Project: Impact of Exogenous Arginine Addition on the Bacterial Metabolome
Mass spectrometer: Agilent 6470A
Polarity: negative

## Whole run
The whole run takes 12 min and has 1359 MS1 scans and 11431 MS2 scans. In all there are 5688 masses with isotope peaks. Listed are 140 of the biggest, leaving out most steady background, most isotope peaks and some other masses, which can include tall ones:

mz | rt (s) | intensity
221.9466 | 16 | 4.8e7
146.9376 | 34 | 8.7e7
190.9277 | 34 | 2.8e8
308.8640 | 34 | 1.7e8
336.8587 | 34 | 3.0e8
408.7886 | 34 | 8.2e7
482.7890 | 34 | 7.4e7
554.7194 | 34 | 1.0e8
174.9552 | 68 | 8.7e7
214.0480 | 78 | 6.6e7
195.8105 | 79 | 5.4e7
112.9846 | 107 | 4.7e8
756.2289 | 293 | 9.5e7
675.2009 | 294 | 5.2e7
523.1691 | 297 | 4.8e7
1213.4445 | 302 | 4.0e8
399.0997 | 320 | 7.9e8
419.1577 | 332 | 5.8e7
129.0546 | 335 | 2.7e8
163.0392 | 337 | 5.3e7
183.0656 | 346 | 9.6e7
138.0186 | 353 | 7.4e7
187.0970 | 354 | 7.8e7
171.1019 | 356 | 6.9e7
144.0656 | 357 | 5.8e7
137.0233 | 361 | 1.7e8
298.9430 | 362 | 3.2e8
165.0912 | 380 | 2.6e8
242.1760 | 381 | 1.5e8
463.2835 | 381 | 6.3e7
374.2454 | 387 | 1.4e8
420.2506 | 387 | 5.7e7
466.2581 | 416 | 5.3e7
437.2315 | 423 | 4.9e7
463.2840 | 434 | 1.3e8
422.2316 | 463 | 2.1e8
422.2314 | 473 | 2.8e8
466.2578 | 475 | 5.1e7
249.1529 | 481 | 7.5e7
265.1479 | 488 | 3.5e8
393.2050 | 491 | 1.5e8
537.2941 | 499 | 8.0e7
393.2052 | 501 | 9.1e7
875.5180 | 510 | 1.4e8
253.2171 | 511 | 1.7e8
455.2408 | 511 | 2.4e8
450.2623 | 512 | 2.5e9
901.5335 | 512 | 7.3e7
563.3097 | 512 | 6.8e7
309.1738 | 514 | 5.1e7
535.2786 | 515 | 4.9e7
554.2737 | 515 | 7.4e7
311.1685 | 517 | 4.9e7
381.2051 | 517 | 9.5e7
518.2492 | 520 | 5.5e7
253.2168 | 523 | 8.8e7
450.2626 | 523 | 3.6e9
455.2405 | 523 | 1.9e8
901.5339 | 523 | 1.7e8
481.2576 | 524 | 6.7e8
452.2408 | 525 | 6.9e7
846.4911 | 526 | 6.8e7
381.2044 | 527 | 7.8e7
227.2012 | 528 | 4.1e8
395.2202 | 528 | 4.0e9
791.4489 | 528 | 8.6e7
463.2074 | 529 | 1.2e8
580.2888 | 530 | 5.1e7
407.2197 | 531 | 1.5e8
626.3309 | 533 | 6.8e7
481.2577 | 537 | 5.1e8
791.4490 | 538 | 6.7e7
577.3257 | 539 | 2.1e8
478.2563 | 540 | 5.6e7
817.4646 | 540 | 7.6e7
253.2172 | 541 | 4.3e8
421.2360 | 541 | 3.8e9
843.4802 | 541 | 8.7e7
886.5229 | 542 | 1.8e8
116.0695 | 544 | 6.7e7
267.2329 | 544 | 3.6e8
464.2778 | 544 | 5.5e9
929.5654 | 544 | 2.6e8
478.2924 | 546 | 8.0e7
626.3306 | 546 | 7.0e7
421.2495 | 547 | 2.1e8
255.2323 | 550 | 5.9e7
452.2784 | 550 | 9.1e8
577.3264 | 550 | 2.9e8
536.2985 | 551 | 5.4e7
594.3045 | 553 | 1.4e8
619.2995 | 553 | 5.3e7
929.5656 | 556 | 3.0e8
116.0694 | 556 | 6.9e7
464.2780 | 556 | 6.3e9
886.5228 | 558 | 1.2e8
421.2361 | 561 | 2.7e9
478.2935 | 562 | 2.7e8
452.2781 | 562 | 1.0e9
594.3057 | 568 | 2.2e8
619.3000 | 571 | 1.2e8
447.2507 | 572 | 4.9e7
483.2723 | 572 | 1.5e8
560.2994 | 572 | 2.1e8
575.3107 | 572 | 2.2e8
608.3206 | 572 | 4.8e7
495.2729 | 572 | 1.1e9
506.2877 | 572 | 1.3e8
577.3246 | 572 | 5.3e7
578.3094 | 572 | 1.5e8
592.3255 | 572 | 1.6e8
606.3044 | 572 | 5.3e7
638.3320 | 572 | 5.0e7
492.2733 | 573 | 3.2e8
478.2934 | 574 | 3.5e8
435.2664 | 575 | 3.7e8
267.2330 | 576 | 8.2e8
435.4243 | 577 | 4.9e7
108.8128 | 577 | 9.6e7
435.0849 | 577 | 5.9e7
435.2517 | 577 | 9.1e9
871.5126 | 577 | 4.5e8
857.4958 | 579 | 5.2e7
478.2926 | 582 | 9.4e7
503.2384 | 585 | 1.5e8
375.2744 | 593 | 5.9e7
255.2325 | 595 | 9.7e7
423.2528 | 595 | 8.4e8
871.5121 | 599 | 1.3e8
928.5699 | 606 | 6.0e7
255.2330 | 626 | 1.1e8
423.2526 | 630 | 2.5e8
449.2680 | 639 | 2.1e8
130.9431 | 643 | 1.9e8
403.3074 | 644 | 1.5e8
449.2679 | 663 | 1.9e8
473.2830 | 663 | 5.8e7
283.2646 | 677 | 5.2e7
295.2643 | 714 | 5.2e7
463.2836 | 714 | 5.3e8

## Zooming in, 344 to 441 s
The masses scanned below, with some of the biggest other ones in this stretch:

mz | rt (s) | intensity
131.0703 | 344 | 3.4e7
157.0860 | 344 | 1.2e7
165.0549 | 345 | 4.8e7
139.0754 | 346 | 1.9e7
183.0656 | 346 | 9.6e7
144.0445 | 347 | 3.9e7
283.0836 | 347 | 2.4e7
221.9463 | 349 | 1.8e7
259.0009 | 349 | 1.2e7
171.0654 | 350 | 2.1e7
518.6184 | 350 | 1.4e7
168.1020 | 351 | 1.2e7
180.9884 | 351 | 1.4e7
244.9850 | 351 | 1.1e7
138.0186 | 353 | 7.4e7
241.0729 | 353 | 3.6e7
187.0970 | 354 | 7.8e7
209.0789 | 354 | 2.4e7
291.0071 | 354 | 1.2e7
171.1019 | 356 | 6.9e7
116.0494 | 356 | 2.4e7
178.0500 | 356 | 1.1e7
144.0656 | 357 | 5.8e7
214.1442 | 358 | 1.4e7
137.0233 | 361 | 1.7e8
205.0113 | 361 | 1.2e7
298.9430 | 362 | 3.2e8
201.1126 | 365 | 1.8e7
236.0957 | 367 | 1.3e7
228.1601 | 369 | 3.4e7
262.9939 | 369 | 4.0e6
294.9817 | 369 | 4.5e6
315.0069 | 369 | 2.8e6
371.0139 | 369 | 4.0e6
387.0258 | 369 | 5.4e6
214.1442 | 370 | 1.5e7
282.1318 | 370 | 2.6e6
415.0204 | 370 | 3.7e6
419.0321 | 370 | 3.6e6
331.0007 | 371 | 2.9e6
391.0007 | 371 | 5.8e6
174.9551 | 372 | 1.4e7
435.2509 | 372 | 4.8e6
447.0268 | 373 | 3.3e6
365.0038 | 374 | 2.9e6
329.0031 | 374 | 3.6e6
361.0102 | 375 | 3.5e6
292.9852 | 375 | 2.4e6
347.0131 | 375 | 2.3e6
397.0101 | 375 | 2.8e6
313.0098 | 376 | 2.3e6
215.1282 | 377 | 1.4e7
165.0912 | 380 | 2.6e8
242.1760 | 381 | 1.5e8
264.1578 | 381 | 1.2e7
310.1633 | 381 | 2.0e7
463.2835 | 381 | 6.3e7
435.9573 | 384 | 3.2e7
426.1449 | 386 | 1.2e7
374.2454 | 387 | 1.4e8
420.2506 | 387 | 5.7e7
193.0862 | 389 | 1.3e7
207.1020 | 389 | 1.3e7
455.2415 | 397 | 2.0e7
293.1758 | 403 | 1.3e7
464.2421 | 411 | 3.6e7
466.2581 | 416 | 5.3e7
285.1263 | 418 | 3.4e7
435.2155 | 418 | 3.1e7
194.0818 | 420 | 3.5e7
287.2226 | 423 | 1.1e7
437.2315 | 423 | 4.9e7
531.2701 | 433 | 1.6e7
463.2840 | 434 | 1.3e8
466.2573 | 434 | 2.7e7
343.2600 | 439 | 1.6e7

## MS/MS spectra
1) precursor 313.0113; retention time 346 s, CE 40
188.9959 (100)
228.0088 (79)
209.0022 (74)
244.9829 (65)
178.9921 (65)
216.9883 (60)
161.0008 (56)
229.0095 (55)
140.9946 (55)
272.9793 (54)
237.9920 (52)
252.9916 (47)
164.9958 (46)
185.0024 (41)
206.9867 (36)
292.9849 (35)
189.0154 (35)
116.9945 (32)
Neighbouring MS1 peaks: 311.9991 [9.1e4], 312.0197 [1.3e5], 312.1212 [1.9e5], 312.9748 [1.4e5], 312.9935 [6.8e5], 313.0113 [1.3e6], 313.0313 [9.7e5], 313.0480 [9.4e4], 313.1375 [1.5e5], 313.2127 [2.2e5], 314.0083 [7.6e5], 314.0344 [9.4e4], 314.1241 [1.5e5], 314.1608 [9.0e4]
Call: Likely metal adduct ion. The spectrum may be mixed.

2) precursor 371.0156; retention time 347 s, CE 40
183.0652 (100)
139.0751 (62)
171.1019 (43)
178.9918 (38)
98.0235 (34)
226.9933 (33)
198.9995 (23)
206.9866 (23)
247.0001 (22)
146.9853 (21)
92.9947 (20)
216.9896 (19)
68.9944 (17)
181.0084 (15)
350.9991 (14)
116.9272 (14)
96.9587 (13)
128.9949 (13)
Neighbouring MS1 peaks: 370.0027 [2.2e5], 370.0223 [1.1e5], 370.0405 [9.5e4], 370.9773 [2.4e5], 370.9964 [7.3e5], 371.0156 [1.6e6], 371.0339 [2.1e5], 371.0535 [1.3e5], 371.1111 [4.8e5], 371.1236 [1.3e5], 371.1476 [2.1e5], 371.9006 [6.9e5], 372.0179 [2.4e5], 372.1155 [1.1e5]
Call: Unknown. The spectrum may be mixed.

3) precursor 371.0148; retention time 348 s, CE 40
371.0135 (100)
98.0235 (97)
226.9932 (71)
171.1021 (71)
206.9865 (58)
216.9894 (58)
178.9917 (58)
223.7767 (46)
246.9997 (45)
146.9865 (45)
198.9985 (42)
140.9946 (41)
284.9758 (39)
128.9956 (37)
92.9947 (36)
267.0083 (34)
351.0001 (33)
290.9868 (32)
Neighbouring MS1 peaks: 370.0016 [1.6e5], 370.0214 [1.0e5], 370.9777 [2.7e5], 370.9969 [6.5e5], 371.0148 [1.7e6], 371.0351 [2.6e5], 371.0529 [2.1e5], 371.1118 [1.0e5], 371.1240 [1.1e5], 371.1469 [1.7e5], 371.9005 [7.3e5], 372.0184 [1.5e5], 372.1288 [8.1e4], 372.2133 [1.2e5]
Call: No confident match or formula. The spectrum may be mixed.

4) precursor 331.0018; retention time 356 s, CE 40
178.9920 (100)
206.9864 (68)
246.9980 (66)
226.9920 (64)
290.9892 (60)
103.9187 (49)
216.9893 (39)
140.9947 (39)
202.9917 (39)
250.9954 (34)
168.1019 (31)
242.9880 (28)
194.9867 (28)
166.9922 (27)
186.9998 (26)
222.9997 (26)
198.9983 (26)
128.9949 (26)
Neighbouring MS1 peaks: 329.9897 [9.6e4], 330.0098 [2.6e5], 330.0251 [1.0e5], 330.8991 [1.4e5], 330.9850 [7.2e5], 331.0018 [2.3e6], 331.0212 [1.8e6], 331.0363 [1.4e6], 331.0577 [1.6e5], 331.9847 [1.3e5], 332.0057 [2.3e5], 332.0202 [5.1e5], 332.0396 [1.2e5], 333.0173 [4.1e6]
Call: Candidate ion formulas, none certain: C8H11BrF3N4O2-, score 0.98. Under C8H11BrF3N4O2-: assigned product ions: 206.9864 C4H8BrN4O-, 202.9917 C5H8BrN4-. The spectrum may be mixed.

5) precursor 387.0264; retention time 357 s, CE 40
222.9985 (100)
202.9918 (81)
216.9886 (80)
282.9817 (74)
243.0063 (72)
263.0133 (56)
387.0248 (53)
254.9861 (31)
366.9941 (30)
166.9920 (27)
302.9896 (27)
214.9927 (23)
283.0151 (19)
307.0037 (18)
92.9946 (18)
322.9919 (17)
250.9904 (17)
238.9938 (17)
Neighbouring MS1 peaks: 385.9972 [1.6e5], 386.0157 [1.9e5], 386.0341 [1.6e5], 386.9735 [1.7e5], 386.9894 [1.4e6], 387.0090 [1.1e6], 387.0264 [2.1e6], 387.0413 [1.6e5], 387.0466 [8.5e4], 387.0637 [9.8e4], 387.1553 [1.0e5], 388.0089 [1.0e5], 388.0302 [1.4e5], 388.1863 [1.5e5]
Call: Candidate ion formulas, none certain: C15H10F3N2O5S-, score 0.17. The spectrum may be mixed.

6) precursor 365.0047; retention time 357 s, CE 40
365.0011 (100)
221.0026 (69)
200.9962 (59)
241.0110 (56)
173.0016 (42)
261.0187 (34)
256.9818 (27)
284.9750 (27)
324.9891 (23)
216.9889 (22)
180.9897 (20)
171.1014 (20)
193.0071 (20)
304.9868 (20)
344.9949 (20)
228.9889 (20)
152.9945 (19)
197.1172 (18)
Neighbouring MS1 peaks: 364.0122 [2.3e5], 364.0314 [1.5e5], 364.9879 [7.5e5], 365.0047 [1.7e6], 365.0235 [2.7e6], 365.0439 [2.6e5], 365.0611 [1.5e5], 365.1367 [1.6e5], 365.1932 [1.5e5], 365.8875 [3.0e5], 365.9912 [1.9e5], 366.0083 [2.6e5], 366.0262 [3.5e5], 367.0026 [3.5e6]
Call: Likely metal adduct ion. The spectrum may be mixed.

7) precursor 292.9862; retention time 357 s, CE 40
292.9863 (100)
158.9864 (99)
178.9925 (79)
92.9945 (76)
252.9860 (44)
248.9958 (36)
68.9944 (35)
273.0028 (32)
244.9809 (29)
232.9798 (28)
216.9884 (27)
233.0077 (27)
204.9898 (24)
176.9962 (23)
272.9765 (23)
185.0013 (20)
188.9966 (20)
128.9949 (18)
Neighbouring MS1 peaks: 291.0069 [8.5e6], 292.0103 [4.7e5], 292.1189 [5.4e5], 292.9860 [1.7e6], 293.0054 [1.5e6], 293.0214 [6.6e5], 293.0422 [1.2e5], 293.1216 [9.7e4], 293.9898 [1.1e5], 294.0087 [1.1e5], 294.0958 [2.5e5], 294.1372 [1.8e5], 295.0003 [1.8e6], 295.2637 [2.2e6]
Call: Likely copper adduct ion: CuC11H8N3O3-. The spectrum may be mixed.

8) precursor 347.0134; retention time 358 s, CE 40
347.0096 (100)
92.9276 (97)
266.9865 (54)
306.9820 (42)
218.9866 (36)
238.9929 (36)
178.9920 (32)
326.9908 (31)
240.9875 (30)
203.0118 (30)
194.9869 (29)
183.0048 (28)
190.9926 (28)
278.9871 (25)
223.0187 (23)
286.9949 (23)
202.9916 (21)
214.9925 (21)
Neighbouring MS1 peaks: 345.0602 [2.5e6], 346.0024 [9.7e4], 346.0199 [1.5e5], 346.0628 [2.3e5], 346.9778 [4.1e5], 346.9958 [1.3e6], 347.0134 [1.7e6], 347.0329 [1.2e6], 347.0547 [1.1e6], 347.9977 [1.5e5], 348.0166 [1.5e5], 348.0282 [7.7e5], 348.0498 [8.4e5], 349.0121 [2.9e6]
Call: Likely metal adduct ion. The spectrum may be mixed.

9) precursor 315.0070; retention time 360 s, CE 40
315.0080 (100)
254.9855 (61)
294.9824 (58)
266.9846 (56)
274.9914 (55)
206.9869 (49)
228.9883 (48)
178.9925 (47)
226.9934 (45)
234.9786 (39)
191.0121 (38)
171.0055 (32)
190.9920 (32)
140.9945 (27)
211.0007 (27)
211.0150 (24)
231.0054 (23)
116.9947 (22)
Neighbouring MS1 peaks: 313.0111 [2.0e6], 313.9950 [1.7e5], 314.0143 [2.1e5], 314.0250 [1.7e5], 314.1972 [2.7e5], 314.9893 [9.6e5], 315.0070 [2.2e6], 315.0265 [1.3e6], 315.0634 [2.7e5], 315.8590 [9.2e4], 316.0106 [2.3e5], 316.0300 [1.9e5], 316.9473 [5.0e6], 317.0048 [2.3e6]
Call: Losses from the precursor: C2H4O2 to 254.9855. The spectrum may be mixed.

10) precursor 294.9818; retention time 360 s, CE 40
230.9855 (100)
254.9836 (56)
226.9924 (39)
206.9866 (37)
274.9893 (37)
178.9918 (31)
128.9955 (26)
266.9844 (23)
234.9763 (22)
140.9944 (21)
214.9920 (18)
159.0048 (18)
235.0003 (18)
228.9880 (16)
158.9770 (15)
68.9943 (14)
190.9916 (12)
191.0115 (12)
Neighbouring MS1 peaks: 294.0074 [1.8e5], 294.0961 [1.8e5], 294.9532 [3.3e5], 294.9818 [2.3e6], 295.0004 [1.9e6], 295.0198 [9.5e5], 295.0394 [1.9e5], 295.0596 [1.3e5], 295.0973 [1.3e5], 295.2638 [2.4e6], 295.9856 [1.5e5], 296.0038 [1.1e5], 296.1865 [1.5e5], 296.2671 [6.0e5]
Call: Tentative composition C6H3F7NaO4-. This ion alone may not settle the call. The spectrum may be mixed.
Assigned peaks:
- 68.9943 = CF3-
- 178.9918 = C4HF6O-
- 190.9916 = C5HF6O-
- 206.9866 = C5HF6O2-
- 226.9924 = C5H2F7O2-
- 228.9880 = C5H3F5NaO3-
- 230.9855 = C5H2F6NaO2-
- 266.9844 = C5H3F7NaO3-

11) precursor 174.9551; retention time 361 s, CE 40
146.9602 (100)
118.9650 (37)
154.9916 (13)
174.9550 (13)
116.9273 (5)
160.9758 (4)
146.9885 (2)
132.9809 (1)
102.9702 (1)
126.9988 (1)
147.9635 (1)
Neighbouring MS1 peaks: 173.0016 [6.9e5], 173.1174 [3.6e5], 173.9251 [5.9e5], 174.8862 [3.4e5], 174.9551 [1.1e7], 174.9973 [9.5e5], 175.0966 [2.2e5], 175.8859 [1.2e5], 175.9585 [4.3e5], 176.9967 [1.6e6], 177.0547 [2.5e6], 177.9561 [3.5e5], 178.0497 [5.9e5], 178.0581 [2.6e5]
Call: Likely inorganic or metal-containing ion. A better scan would help confirm this.

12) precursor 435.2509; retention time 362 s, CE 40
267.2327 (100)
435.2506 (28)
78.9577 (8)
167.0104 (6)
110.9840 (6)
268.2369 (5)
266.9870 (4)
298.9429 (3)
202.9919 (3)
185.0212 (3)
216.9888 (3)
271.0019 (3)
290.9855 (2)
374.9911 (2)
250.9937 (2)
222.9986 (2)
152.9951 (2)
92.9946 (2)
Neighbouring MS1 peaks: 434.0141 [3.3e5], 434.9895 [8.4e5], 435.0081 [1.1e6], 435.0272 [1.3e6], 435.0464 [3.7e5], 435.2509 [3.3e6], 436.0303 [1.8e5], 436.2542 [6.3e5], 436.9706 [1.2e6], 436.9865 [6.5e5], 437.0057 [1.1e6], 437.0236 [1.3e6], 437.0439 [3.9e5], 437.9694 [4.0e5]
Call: Ion C21H40O7P-, likely [M-H]- of C21H41O7P; structure open.
Assigned peaks:
- 78.9577 = O3P-
- 110.9840 = CH4O4P-
- 167.0104 = C4H8O5P-
- 267.2327 = C17H31O2-
- 435.2506 = precursor
Structure candidates for C21H41O7P [M-H]-, most likely first:
- CCCCCCCC=CCCCCCCCC(=O)OCC(O)COP(=O)(O)OC (in silico) (0.13)
- other (0.87)

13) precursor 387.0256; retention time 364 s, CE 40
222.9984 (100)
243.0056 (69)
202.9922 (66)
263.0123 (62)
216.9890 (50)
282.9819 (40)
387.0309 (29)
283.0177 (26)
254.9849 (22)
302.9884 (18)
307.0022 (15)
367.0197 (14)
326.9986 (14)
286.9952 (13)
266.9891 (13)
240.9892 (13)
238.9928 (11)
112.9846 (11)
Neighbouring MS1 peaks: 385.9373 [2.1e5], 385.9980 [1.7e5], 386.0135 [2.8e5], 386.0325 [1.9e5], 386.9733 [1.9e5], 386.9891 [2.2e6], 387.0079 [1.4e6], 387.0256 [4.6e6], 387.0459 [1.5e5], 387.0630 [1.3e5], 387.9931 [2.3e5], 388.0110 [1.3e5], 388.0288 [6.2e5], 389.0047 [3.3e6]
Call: Candidate ion formulas, none certain: C15H10F3N2O5S-, score 0.13.

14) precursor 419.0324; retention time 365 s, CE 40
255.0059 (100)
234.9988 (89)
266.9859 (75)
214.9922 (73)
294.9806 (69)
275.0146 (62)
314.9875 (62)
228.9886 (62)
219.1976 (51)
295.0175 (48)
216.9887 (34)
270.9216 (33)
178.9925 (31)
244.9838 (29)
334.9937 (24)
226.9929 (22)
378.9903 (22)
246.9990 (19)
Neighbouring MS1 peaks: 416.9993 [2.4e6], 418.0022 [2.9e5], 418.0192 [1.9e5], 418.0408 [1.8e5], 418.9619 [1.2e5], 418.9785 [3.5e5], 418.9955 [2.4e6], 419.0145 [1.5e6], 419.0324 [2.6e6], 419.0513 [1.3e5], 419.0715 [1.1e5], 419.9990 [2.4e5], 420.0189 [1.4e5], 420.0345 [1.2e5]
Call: Candidate ion formulas, none certain: C13H15N4O8S2-, score 0.20. The spectrum may be mixed.

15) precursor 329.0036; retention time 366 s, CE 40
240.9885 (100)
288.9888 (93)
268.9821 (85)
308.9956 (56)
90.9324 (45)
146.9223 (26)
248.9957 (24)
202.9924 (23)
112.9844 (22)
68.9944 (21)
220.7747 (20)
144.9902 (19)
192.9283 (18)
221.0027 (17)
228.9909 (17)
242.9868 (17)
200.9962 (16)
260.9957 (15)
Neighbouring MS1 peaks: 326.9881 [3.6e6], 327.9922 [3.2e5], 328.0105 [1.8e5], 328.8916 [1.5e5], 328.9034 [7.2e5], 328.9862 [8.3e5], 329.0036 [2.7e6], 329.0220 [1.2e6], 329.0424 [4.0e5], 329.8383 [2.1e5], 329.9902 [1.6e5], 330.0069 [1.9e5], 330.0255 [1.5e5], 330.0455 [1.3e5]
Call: Losses from the precursor: HF to 308.9956, C2H4O2 to 268.9821. The spectrum may be mixed.

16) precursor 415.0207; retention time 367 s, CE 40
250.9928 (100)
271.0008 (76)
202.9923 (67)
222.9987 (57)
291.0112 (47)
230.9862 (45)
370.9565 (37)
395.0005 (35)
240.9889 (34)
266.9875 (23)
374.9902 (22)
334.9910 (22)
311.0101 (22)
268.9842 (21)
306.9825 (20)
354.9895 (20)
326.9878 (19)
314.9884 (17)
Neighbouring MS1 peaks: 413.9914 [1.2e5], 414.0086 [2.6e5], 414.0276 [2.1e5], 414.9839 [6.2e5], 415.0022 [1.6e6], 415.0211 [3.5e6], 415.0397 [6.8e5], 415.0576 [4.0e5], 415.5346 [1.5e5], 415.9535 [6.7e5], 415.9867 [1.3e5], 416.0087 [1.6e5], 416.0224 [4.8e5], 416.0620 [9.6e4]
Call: Candidate ion formulas, none certain: C11H16N2O11PS-, score 0.19.

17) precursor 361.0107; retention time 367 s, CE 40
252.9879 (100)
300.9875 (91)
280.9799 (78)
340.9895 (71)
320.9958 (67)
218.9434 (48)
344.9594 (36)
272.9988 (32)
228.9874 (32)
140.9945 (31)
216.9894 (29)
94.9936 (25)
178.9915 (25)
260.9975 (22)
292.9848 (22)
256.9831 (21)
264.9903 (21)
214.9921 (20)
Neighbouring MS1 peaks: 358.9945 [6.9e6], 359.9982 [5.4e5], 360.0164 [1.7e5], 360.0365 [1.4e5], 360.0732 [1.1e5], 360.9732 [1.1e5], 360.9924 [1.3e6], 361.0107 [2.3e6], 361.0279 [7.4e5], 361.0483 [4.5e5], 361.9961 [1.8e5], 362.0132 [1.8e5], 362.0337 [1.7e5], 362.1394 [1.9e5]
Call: Losses from the precursor: C2H4O2 to 300.9875. Candidate ion formulas, none certain: C8H14N2O10PS-, score 0.42. The spectrum may be mixed.

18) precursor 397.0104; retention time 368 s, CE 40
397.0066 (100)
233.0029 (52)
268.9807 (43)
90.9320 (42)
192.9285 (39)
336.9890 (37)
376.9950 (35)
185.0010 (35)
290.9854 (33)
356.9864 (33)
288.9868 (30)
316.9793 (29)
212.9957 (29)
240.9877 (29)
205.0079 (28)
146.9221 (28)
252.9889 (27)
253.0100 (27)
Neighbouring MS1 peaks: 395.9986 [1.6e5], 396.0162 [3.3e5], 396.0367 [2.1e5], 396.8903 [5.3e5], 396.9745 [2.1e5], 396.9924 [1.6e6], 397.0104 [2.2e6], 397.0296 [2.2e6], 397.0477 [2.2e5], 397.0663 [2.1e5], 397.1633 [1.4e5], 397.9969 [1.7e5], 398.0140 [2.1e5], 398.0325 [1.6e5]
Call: Likely metal adduct ion. The spectrum may be mixed.

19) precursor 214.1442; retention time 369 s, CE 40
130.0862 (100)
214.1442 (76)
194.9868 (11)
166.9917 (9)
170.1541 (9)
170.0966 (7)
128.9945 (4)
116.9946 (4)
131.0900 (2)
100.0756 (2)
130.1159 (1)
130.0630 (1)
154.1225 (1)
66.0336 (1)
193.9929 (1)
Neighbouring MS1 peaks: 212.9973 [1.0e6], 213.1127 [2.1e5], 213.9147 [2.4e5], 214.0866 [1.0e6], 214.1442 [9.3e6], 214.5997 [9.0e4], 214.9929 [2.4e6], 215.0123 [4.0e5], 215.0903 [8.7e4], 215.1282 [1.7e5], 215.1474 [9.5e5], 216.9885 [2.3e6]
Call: Ion C11H20NO3-, likely [M-H]- of C11H21NO3; structure open.
Assigned peaks:
- 130.0862 = C6H12NO2-
- 170.1541 = C10H20NO-
- 214.1442 = precursor
Structure candidates for C11H21NO3 [M-H]-, most likely first:
- 4-methyl-2-(pentanoylamino)pentanoic acid, CCCCC(=O)NC(CC(C)C)C(=O)O (in silico) (0.07)
- 4-methyl-2-(2-methylbutanoylamino)pentanoic acid, CCC(C)C(=O)NC(CC(C)C)C(=O)O (0.04)
- other (0.89)

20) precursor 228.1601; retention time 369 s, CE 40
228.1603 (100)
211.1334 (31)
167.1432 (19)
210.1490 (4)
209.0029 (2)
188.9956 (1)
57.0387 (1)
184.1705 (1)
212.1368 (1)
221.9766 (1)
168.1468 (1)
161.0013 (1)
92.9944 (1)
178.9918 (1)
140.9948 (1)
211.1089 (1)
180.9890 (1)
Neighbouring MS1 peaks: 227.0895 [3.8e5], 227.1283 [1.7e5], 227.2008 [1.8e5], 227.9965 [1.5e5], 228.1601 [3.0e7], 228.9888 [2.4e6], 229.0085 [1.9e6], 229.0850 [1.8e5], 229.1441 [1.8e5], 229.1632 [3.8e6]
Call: Ion C12H22NO3-, likely [M-H]- of C12H23NO3; structure open.
Assigned peaks:
- 167.1432 = C11H19O-
- 210.1490 = C12H20NO2-
- 211.1334 = C12H19O3-
- 228.1603 = precursor
Structure candidates for C12H23NO3 [M-H]-, most likely first:
- 12-amino-12-oxododecanoic acid, NC(=O)CCCCCCCCCCC(=O)O (in silico) (0.12)
- other (0.88)

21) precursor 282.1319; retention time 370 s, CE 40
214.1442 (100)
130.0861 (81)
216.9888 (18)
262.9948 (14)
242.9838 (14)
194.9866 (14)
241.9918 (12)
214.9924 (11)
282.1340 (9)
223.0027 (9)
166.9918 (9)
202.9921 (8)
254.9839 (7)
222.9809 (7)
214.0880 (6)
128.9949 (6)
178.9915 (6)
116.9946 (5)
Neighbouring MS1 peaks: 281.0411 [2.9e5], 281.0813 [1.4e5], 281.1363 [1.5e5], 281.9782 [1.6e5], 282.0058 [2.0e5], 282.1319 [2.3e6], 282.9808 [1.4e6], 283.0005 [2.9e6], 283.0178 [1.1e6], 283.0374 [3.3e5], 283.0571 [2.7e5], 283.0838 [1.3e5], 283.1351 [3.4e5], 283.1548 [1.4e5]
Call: Elutes with scan 19, and the two masses fit one molecule, C11H21NO3, as [M-H]- there and [M-H+HCOONa]- here. So this ion is probably C12H21NNaO5-.
Assigned peaks:
- 130.0861 = C6H12NO2-
- 214.1442 = C11H20NO3-

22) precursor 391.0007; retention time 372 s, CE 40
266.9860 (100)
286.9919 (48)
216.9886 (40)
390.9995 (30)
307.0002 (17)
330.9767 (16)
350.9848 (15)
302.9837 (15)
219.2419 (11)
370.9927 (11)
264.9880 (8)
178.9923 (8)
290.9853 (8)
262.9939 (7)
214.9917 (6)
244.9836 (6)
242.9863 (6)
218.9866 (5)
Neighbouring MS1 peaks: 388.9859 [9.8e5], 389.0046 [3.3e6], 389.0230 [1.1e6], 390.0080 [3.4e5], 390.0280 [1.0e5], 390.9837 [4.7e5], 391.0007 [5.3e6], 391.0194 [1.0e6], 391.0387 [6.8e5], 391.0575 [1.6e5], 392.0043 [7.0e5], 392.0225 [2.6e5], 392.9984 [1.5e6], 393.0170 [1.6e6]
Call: Losses from the precursor: HF to 370.9927, C2H4O2 to 330.9767.

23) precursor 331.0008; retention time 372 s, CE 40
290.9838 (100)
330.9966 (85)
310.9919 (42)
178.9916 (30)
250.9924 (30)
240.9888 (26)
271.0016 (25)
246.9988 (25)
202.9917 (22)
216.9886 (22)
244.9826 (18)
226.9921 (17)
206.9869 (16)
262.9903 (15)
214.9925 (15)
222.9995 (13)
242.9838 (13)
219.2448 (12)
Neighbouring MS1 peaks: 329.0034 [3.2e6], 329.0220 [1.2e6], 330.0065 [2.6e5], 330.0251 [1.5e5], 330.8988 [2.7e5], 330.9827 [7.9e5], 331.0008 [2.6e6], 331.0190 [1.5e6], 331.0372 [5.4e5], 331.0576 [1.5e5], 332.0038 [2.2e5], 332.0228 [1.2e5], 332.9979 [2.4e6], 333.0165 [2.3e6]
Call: Likely metal adduct ion. The spectrum may be mixed.

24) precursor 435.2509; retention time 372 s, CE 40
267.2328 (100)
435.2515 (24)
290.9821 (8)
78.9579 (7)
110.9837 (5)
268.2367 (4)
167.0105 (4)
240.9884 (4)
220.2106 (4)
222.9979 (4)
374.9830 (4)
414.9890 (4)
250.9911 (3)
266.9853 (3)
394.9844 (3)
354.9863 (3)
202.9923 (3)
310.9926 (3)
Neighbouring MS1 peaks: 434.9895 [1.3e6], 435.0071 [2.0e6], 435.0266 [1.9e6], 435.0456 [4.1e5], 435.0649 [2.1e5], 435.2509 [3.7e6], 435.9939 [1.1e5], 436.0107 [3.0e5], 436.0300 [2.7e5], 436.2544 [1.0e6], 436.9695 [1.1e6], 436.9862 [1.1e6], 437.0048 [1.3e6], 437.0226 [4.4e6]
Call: Ion C21H40O7P-, likely [M-H]- of C21H41O7P; structure open.
Assigned peaks:
- 78.9579 = O3P-
- 110.9837 = CH4O4P-
- 167.0105 = C4H8O5P-
- 267.2328 = C17H31O2-
- 435.2515 = precursor
Structure candidates for C21H41O7P [M-H]-, most likely first:
- CCCCCCCC=CCCCCCCCC(=O)OCC(O)COP(=O)(O)OC (in silico) (0.13)
- other (0.87)

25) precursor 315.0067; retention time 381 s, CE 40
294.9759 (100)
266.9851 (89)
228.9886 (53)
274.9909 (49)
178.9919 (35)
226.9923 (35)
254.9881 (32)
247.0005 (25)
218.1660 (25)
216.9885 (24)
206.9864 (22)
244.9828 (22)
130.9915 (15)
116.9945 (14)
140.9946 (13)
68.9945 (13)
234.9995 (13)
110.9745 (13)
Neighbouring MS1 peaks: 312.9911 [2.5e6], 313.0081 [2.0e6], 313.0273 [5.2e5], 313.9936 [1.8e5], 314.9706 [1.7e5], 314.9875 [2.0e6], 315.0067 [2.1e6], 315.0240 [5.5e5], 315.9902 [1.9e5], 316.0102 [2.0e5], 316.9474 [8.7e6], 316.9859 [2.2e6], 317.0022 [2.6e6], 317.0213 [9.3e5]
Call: Likely cobalt adduct ion: CoC7H16N2O6S-. The spectrum may be mixed.

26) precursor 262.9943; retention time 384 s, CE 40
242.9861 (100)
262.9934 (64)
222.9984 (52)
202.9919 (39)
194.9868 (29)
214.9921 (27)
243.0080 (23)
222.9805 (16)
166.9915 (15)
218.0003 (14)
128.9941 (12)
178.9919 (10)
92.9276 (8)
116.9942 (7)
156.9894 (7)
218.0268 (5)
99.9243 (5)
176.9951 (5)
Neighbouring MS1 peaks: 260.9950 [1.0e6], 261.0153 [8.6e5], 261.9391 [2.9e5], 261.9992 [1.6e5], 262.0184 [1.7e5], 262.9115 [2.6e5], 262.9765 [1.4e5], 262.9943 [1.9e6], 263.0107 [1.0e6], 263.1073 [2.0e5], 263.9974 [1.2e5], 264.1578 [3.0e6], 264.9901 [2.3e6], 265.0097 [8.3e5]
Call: Tentative composition C11HF6O-. This ion alone may not settle the call.
Assigned peaks:
- 116.9942 = C5F3-
- 178.9919 = C7F5-
- 194.9868 = C7F5O-
- 262.9934 = precursor

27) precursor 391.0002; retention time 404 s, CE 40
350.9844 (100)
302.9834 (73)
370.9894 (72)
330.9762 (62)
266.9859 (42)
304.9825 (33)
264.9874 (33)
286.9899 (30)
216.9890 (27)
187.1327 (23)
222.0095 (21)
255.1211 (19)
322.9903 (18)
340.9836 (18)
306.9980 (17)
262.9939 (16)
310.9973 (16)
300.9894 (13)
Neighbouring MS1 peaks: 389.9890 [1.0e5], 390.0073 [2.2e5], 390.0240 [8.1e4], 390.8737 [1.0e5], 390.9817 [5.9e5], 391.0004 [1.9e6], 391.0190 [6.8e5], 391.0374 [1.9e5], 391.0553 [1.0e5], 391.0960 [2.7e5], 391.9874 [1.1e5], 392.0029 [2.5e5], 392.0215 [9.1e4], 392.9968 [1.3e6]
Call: Losses from the precursor: C2H4O2 to 330.9762. The spectrum may be mixed.

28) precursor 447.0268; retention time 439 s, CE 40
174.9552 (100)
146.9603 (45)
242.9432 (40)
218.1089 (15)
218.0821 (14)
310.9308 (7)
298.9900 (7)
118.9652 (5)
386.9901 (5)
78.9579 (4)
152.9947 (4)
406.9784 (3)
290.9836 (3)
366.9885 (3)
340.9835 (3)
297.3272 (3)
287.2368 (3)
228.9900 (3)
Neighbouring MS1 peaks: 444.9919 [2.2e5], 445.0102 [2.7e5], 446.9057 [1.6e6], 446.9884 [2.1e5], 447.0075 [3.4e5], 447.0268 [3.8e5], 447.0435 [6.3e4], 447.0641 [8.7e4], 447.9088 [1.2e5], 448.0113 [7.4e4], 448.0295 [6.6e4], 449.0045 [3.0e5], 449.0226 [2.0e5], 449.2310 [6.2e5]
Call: Likely inorganic or metal-containing ion. The spectrum may be mixed.

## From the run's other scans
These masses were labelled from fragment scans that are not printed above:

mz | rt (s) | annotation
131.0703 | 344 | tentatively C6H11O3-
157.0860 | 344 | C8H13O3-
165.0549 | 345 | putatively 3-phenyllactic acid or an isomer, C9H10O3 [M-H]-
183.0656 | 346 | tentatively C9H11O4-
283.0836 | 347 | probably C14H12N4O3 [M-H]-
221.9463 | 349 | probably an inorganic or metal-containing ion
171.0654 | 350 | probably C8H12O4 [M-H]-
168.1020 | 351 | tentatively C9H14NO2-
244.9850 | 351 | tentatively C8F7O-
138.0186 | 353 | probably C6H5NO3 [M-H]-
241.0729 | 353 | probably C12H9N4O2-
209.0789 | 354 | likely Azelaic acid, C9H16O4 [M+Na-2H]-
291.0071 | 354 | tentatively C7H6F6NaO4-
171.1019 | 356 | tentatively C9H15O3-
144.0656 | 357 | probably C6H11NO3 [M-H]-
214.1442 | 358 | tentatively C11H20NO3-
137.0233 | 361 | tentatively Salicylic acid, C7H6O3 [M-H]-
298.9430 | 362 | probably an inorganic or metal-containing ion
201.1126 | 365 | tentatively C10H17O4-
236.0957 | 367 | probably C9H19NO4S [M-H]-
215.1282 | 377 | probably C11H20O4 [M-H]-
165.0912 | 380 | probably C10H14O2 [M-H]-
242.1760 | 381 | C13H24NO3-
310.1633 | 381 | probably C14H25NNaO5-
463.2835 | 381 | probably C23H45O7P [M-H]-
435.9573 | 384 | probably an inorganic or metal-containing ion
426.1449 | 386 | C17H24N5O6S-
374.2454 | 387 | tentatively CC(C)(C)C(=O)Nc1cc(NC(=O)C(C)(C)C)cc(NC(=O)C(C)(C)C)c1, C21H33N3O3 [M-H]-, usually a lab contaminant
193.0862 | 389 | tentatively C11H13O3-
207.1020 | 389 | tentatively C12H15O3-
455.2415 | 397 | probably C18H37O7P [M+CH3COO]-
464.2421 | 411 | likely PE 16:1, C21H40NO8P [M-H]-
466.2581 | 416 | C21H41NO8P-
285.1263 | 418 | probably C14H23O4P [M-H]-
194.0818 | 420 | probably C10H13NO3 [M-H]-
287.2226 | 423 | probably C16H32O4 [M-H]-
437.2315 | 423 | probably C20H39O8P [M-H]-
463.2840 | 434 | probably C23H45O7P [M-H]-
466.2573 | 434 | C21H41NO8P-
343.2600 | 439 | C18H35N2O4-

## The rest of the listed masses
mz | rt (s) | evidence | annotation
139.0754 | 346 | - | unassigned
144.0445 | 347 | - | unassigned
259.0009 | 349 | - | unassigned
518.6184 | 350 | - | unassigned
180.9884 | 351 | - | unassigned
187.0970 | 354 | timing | probably [M-H]- of the molecule that gives 209.0789 (likely Azelaic acid)
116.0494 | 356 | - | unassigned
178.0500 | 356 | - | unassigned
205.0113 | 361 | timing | probably [M-H+HCOONa]- of the molecule that gives 137.0233 (tentatively Salicylic acid)
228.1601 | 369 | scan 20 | probably C12H23NO3 [M-H]-
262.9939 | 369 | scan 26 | tentatively C11HF6O-
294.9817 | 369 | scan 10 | tentatively C6H3F7NaO4- (the spectrum may be mixed)
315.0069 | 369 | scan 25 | probably a cobalt adduct ion
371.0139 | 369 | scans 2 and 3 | unassigned
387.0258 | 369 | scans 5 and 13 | unassigned
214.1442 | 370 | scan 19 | probably C11H21NO3 [M-H]-
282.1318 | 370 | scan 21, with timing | probably [M-H+HCOONa]- of the molecule that gives 214.1442 (C11H21NO3)
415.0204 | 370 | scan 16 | unassigned
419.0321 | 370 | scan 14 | unassigned
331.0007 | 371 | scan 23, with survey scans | probably an isotope peak of 329.0031
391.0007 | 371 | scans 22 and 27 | unassigned
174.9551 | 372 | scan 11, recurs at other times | probably an inorganic or metal-containing ion (perhaps background, or a peak's tail)
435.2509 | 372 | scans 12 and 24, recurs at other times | probably C21H41O7P [M-H]- (perhaps background, or a peak's tail)
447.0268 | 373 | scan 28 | probably an inorganic or metal-containing ion
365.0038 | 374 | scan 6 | probably a metal adduct ion
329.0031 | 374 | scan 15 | unassigned
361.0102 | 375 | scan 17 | unassigned
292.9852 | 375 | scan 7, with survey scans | probably an isotope peak of 290.9872
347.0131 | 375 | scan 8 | probably a metal adduct ion
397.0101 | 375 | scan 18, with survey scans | probably an isotope peak of 395.0134
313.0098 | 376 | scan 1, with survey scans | probably an isotope peak of 311.0122
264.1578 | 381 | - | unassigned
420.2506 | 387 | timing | probably [M+HCOO]- of the molecule that gives 374.2454 (C21H33N3O3), usually a lab contaminant
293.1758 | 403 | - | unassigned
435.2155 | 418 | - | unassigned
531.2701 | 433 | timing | probably [M-H+HCOONa]- of the molecule that gives 463.2840 (C23H45O7P)

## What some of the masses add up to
- At 354 s, 2 masses probably come from one molecule, likely Azelaic acid (C9H16O4): 209.0789 [M+Na-2H]- and 187.0970 [M-H]-.
- At 361 s, 2 masses probably come from one molecule, tentatively Salicylic acid (C7H6O3): 137.0233 [M-H]- and 205.0113 [M-H+HCOONa]-.
- At 370 s, 2 masses probably come from one molecule, C11H21NO3: 214.1442 [M-H]- and 282.1318 [M-H+HCOONa]-.
- At 387 s, 2 masses probably come from one molecule, tentatively CC(C)(C)C(=O)Nc1cc(NC(=O)C(C)(C)C)cc(NC(=O)C(C)(C)C)c1 (C21H33N3O3), usually a lab contaminant: 374.2454 [M-H]- and 420.2506 [M+HCOO]-.
- At 434 s, 2 masses probably come from one molecule, C23H45O7P: 463.2840 [M-H]- and 531.2701 [M-H+HCOONa]-.